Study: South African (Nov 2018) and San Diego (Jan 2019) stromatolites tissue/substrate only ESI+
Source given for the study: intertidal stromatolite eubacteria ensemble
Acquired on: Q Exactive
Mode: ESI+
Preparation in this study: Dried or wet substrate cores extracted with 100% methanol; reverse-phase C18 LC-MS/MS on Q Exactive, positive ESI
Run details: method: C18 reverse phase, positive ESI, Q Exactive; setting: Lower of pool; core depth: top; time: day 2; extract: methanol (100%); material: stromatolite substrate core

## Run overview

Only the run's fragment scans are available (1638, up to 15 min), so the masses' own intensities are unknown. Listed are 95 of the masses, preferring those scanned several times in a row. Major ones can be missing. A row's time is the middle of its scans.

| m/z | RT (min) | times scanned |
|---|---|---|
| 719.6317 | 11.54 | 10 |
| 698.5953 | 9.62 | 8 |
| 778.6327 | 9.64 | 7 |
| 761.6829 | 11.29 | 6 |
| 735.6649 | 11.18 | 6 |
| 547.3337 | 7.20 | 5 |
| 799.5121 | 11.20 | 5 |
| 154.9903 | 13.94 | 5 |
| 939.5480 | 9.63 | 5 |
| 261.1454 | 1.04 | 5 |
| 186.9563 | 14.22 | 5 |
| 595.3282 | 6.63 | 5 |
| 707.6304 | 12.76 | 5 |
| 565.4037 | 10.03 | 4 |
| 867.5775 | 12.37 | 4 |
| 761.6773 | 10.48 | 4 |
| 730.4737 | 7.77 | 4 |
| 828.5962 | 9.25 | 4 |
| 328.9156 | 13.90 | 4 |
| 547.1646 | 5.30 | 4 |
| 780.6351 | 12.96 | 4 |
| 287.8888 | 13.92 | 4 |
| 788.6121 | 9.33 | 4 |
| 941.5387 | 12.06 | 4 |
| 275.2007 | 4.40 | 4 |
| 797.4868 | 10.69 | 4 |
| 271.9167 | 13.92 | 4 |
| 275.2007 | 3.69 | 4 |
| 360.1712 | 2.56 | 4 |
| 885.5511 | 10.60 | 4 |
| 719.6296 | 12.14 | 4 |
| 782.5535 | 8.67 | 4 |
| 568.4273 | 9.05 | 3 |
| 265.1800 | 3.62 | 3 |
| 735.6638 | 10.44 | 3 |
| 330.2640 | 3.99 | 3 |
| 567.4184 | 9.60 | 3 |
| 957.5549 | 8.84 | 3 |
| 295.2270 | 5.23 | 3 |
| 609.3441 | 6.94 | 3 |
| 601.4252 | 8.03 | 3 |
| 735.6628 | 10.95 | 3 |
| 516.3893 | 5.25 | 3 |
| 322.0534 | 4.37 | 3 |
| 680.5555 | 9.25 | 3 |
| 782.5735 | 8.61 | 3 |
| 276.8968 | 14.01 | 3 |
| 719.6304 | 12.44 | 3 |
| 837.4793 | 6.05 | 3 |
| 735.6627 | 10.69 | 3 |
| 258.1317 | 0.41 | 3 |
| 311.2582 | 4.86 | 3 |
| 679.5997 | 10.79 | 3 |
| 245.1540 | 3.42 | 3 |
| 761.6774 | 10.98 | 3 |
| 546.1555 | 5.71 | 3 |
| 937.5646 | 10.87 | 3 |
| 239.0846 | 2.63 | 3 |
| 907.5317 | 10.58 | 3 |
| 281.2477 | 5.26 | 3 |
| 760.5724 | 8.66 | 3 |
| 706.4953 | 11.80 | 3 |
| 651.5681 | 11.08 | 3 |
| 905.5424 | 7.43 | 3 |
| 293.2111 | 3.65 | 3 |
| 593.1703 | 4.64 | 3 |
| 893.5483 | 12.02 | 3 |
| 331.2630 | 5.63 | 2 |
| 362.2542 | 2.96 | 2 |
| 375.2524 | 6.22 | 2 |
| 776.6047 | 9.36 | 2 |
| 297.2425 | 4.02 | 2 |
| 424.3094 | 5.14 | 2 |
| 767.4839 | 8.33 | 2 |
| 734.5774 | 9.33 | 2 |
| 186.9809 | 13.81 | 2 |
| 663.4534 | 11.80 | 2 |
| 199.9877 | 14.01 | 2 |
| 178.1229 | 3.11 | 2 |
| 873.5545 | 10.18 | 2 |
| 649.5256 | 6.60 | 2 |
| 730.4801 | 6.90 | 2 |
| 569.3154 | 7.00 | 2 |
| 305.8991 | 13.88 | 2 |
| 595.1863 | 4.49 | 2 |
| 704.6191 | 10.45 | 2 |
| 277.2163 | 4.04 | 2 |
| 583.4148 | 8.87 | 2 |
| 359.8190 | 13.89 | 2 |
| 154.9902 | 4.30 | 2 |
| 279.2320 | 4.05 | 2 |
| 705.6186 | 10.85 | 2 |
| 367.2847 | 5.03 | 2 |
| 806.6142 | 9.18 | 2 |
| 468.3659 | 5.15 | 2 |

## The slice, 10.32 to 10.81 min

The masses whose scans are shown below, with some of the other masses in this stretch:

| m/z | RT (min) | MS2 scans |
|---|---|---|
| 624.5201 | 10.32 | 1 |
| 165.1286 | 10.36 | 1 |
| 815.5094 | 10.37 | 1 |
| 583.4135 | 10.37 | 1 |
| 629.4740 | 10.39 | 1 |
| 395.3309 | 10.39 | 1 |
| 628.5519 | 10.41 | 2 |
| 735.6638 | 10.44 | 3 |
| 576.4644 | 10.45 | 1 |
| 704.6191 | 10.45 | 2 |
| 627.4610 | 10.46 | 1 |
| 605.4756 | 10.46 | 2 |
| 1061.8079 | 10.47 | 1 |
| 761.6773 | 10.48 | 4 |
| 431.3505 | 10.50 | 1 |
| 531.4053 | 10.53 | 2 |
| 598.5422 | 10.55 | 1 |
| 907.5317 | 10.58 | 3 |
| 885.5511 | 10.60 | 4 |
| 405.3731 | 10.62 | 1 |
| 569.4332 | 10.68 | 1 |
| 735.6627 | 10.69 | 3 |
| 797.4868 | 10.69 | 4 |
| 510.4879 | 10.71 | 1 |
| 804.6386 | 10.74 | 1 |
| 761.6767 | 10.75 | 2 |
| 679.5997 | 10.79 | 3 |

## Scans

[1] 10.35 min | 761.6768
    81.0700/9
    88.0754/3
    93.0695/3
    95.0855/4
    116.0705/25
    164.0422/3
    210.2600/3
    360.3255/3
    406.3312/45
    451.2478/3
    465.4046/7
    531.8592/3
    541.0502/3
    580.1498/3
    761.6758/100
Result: Low-mass fragments fit 116.0705 C5H10NO2+, 95.0855 C7H11+, 93.0695 C7H9+, 88.0754 C4H10NO+, 81.0700 C6H9+. No formula scored well. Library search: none.

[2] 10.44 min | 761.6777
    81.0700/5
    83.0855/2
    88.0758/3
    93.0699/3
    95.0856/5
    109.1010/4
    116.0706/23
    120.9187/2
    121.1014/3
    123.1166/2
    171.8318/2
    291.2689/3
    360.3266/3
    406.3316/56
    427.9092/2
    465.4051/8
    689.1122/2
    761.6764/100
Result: Low-mass fragments fit 116.0706 C5H10NO2+, 109.1010 C8H13+, 95.0856 C7H11+, 88.0758 C4H10NO+, 81.0700 C6H9+. No formula scored well. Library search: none.

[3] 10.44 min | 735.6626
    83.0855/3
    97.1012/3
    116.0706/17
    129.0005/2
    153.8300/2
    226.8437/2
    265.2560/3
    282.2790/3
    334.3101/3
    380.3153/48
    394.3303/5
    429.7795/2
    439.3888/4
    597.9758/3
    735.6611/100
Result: Low-mass fragments fit 116.0706 C5H10NO2+, 97.1012 C7H13+, 83.0855 C6H11+. Ranked ion formulas (unconfirmed): C45H87N2O5+ 0.25. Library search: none.

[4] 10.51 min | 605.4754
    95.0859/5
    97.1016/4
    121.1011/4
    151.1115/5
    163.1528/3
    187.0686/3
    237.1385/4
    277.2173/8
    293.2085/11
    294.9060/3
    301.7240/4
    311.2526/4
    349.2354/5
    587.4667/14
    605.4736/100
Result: Ion formula probably C35H66NaO6+. (p = 0.51).
Peaks:
- 95.0859 C7H11+
- 97.1016 C7H13+
- 121.1011 C9H13+
- 151.1115 C10H15O+
- 277.2173 C18H29O2+
- 293.2085 C16H30NaO3+
- 349.2354 C19H34NaO4+
- 587.4667 C35H64NaO5+ (H2O lost)
- 605.4736 precursor

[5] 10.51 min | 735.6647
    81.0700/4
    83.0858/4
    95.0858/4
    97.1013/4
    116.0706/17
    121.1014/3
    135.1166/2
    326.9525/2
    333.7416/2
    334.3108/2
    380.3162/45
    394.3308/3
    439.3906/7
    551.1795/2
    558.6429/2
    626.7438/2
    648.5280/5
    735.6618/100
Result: Low-mass fragments fit 135.1166 C10H15+, 121.1014 C9H13+, 116.0706 C5H10NO2+, 97.1013 C7H13+, 95.0858 C7H11+, 83.0858 C6H11+, 81.0700 C6H9+. No formula scored well. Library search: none.

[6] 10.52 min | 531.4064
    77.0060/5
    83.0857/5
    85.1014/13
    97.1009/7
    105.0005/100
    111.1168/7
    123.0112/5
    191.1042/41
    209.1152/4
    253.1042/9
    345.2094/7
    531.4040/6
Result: C30H59O5S+; most likely C30H58O5S as [M+H]+. No structure assigned. (p = 0.92). Class: Carboxylic acids and derivatives.
Peaks:
- 77.0060 C2H5OS+
- 83.0857 C6H11+
- 85.1014 C6H13+
- 97.1009 C7H13+
- 105.0005 C3H5O2S+
- 111.1168 C8H15+
- 123.0112 C3H7O3S+
- 345.2094 C18H33O4S+
- 531.4040 precursor

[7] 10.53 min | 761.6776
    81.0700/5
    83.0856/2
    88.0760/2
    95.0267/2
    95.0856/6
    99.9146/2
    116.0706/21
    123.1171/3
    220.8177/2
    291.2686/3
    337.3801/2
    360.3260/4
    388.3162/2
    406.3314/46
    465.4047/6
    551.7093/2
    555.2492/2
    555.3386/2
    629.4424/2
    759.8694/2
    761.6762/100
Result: Low-mass fragments fit 123.1171 C9H15+, 116.0706 C5H10NO2+, 95.0856 C7H11+, 81.0700 C6H9+. No formula scored well. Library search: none.

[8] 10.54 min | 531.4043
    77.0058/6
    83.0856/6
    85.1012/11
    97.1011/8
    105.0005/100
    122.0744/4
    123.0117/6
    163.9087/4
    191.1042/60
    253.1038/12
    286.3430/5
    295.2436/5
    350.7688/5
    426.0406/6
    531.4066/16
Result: Low-mass fragments fit 97.1011 C7H13+, 85.1012 C6H13+, 83.0856 C6H11+. No formula scored well. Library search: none.

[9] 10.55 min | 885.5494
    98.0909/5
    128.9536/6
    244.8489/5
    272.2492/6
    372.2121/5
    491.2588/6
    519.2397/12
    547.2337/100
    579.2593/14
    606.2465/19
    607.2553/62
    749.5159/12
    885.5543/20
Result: Tentatively Pheophytin-b, C=Cc1c(C)c2cc3nc(c4c5[nH]c(cc6nc(cc1[nH]2)C(C=O)=C6CC)c(C)c5C(=O)C4C(=O)OC)C(CCC(=O)OCC=C(C)CCCC(C)CCCC(C)CCCC(C)C)C3C or a related isomer (C55H72N4O6, [M+H]+). (p = 0.64).
Peaks:
- 372.2121 C17H30N3O6+
- 491.2588 C34H35O3+
- 519.2397 C32H31N4O3+
- 547.2337 C33H31N4O4+
- 579.2593 C34H35N4O5+
- 606.2465 C35H34N4O6+•
- 607.2553 C35H35N4O6+
- 885.5543 precursor

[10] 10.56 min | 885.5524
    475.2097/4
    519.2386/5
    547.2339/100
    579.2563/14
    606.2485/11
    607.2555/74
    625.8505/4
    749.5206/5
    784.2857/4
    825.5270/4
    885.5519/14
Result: Tentatively Pheophytin-b, C=Cc1c(C)c2cc3nc(c4c5[nH]c(cc6nc(cc1[nH]2)C(C=O)=C6CC)c(C)c5C(=O)C4C(=O)OC)C(CCC(=O)OCC=C(C)CCCC(C)CCCC(C)CCCC(C)C)C3C or a related isomer (C55H72N4O6, [M+H]+). (p = 0.66). Class: Tetrapyrroles and derivatives.
Peaks:
- 519.2386 C32H31N4O3+
- 547.2339 C33H31N4O4+
- 606.2485 C35H34N4O6+•
- 607.2555 C35H35N4O6+
- 885.5519 precursor

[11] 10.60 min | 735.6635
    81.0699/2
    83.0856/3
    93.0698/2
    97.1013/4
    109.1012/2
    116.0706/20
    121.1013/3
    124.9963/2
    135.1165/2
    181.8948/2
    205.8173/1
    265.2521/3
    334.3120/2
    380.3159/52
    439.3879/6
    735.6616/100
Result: Low-mass fragments fit 121.1013 C9H13+, 116.0706 C5H10NO2+, 97.1013 C7H13+, 83.0856 C6H11+. Ranked ion formulas (unconfirmed): C45H87N2O5+ 0.08. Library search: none.

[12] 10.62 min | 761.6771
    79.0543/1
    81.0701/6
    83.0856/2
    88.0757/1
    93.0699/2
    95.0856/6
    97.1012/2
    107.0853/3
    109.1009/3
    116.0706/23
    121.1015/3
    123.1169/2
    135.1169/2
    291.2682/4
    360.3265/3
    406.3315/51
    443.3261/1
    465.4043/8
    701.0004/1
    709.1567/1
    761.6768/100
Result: Low-mass fragments fit 121.1015 C9H13+, 116.0706 C5H10NO2+, 109.1009 C8H13+, 107.0853 C8H11+, 95.0856 C7H11+, 81.0701 C6H9+. No formula scored well. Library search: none.

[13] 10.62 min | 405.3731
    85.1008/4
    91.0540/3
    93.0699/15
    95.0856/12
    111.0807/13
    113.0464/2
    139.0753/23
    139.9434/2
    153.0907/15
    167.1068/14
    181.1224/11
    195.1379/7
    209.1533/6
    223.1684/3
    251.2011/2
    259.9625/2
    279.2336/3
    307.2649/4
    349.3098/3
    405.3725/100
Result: Formula only (level 4): ion C27H49O2+; adduct uncertain.
Peaks:
- 85.1008 C6H13+
- 91.0540 C7H7+
- 93.0699 C7H9+
- 95.0856 C7H11+
- 111.0807 C7H11O+
- 139.0753 C8H11O2+
- 153.0907 C9H13O2+
- 167.1068 C10H15O2+
- 181.1224 C11H17O2+
- 195.1379 C12H19O2+
- 209.1533 C13H21O2+
- 223.1684 C14H23O2+
- 251.2011 C16H27O2+
- 349.3098 C23H41O2+ (C4H8 lost)
- 405.3725 precursor

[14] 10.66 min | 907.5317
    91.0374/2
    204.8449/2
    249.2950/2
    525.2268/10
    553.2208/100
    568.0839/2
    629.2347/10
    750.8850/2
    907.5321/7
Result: Appears at about the same time as scan 9, and together they fit one molecule, C55H72N4O6, as [M+H]+ there and [M+Na]+ here. That would make the ion C55H72N4NaO6+.
Peaks:
- 553.2208 C33H30N4NaO3+
- 629.2347 C35H34N4NaO6+
- 907.5321 precursor

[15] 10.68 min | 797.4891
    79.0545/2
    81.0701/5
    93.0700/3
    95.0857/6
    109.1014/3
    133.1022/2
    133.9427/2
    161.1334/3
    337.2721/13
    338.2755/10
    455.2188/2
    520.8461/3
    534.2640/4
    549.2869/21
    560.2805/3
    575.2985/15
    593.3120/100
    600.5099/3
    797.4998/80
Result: Low-mass fragments fit 95.0857 C7H11+, 81.0701 C6H9+. No formula scored well. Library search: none.

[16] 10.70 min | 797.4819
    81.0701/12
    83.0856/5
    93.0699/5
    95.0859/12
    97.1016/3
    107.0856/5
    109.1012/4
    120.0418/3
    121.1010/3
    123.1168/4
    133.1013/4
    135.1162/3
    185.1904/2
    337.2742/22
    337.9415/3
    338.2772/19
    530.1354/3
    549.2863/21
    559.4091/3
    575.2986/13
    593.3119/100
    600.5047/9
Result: Low-mass fragments fit 95.0859 C7H11+, 81.0701 C6H9+. No formula scored well. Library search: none.

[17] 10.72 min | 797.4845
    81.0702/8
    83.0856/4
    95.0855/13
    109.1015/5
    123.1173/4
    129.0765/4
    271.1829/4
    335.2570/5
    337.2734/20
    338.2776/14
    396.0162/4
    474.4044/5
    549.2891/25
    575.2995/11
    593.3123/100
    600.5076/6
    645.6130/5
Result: Low-mass fragments fit 109.1015 C8H13+, 95.0855 C7H11+, 81.0702 C6H9+. No formula scored well. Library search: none.

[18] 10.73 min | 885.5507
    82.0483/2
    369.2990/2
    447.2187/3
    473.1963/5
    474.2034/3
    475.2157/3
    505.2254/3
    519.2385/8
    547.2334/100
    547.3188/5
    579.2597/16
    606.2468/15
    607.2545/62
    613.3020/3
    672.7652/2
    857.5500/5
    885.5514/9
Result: Tentatively Pheophytin-b, C=Cc1c(C)c2cc3nc(c4c5[nH]c(cc6nc(cc1[nH]2)C(C=O)=C6CC)c(C)c5C(=O)C4C(=O)OC)C(CCC(=O)OCC=C(C)CCCC(C)CCCC(C)CCCC(C)C)C3C or a related isomer (C55H72N4O6, [M+H]+). (p = 0.66). Class: Tetrapyrroles and derivatives.
Peaks:
- 519.2385 C32H31N4O3+
- 547.2334 C33H31N4O4+
- 579.2597 C34H35N4O5+
- 606.2468 C35H34N4O6+•
- 607.2545 C35H35N4O6+
- 885.5514 precursor

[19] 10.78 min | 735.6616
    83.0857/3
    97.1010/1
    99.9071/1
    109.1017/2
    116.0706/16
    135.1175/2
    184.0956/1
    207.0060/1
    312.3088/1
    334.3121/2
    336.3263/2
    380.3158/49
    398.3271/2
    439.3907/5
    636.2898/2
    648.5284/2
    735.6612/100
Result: Ranked ion formulas (unconfirmed): C45H87N2O5+ 0.78. Under C45H87N2O5+: assigned product ions: 439.3907 C26H51N2O3+, 380.3158 C23H42NO3+, 135.1175 C10H15+, 116.0706 C5H10NO2+, 83.0857 C6H11+. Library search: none.

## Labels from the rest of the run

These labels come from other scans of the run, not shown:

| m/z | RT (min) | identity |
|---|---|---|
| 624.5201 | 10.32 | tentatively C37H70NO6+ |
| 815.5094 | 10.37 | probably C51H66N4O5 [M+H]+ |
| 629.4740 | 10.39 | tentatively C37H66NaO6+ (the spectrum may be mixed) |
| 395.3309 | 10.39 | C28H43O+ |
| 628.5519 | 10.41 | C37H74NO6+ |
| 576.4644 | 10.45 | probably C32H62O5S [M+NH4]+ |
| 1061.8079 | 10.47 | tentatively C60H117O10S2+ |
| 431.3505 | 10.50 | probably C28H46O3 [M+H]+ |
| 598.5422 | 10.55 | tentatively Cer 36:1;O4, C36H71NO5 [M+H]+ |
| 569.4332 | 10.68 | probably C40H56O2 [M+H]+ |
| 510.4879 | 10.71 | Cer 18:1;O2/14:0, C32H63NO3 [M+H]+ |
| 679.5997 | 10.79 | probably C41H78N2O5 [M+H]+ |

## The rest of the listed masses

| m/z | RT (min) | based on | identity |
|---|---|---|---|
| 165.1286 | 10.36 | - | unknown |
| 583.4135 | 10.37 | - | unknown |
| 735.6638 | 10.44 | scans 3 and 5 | unknown |
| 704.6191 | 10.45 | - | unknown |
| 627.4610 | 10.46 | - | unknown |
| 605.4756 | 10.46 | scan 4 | tentatively C35H66NaO6+ |
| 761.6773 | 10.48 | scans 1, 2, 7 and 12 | unknown |
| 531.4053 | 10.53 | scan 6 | probably C30H58O5S [M+H]+ |
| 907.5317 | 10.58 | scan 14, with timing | probably [M+Na]+ of the molecule that gives 885.5511 (tentatively Pheophytin-b or an isomer) |
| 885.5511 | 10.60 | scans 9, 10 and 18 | tentatively Pheophytin-b or an isomer, C55H72N4O6 [M+H]+ |
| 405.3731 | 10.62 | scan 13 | C27H49O2+ |
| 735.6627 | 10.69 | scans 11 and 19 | unknown |
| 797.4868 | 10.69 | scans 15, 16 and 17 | unknown |
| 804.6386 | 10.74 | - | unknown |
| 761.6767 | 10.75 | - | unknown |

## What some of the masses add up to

- At 10.60 min, 2 masses probably come from one molecule, tentatively Pheophytin-b or an isomer (C55H72N4O6): 885.5511 [M+H]+ and 907.5317 [M+Na]+.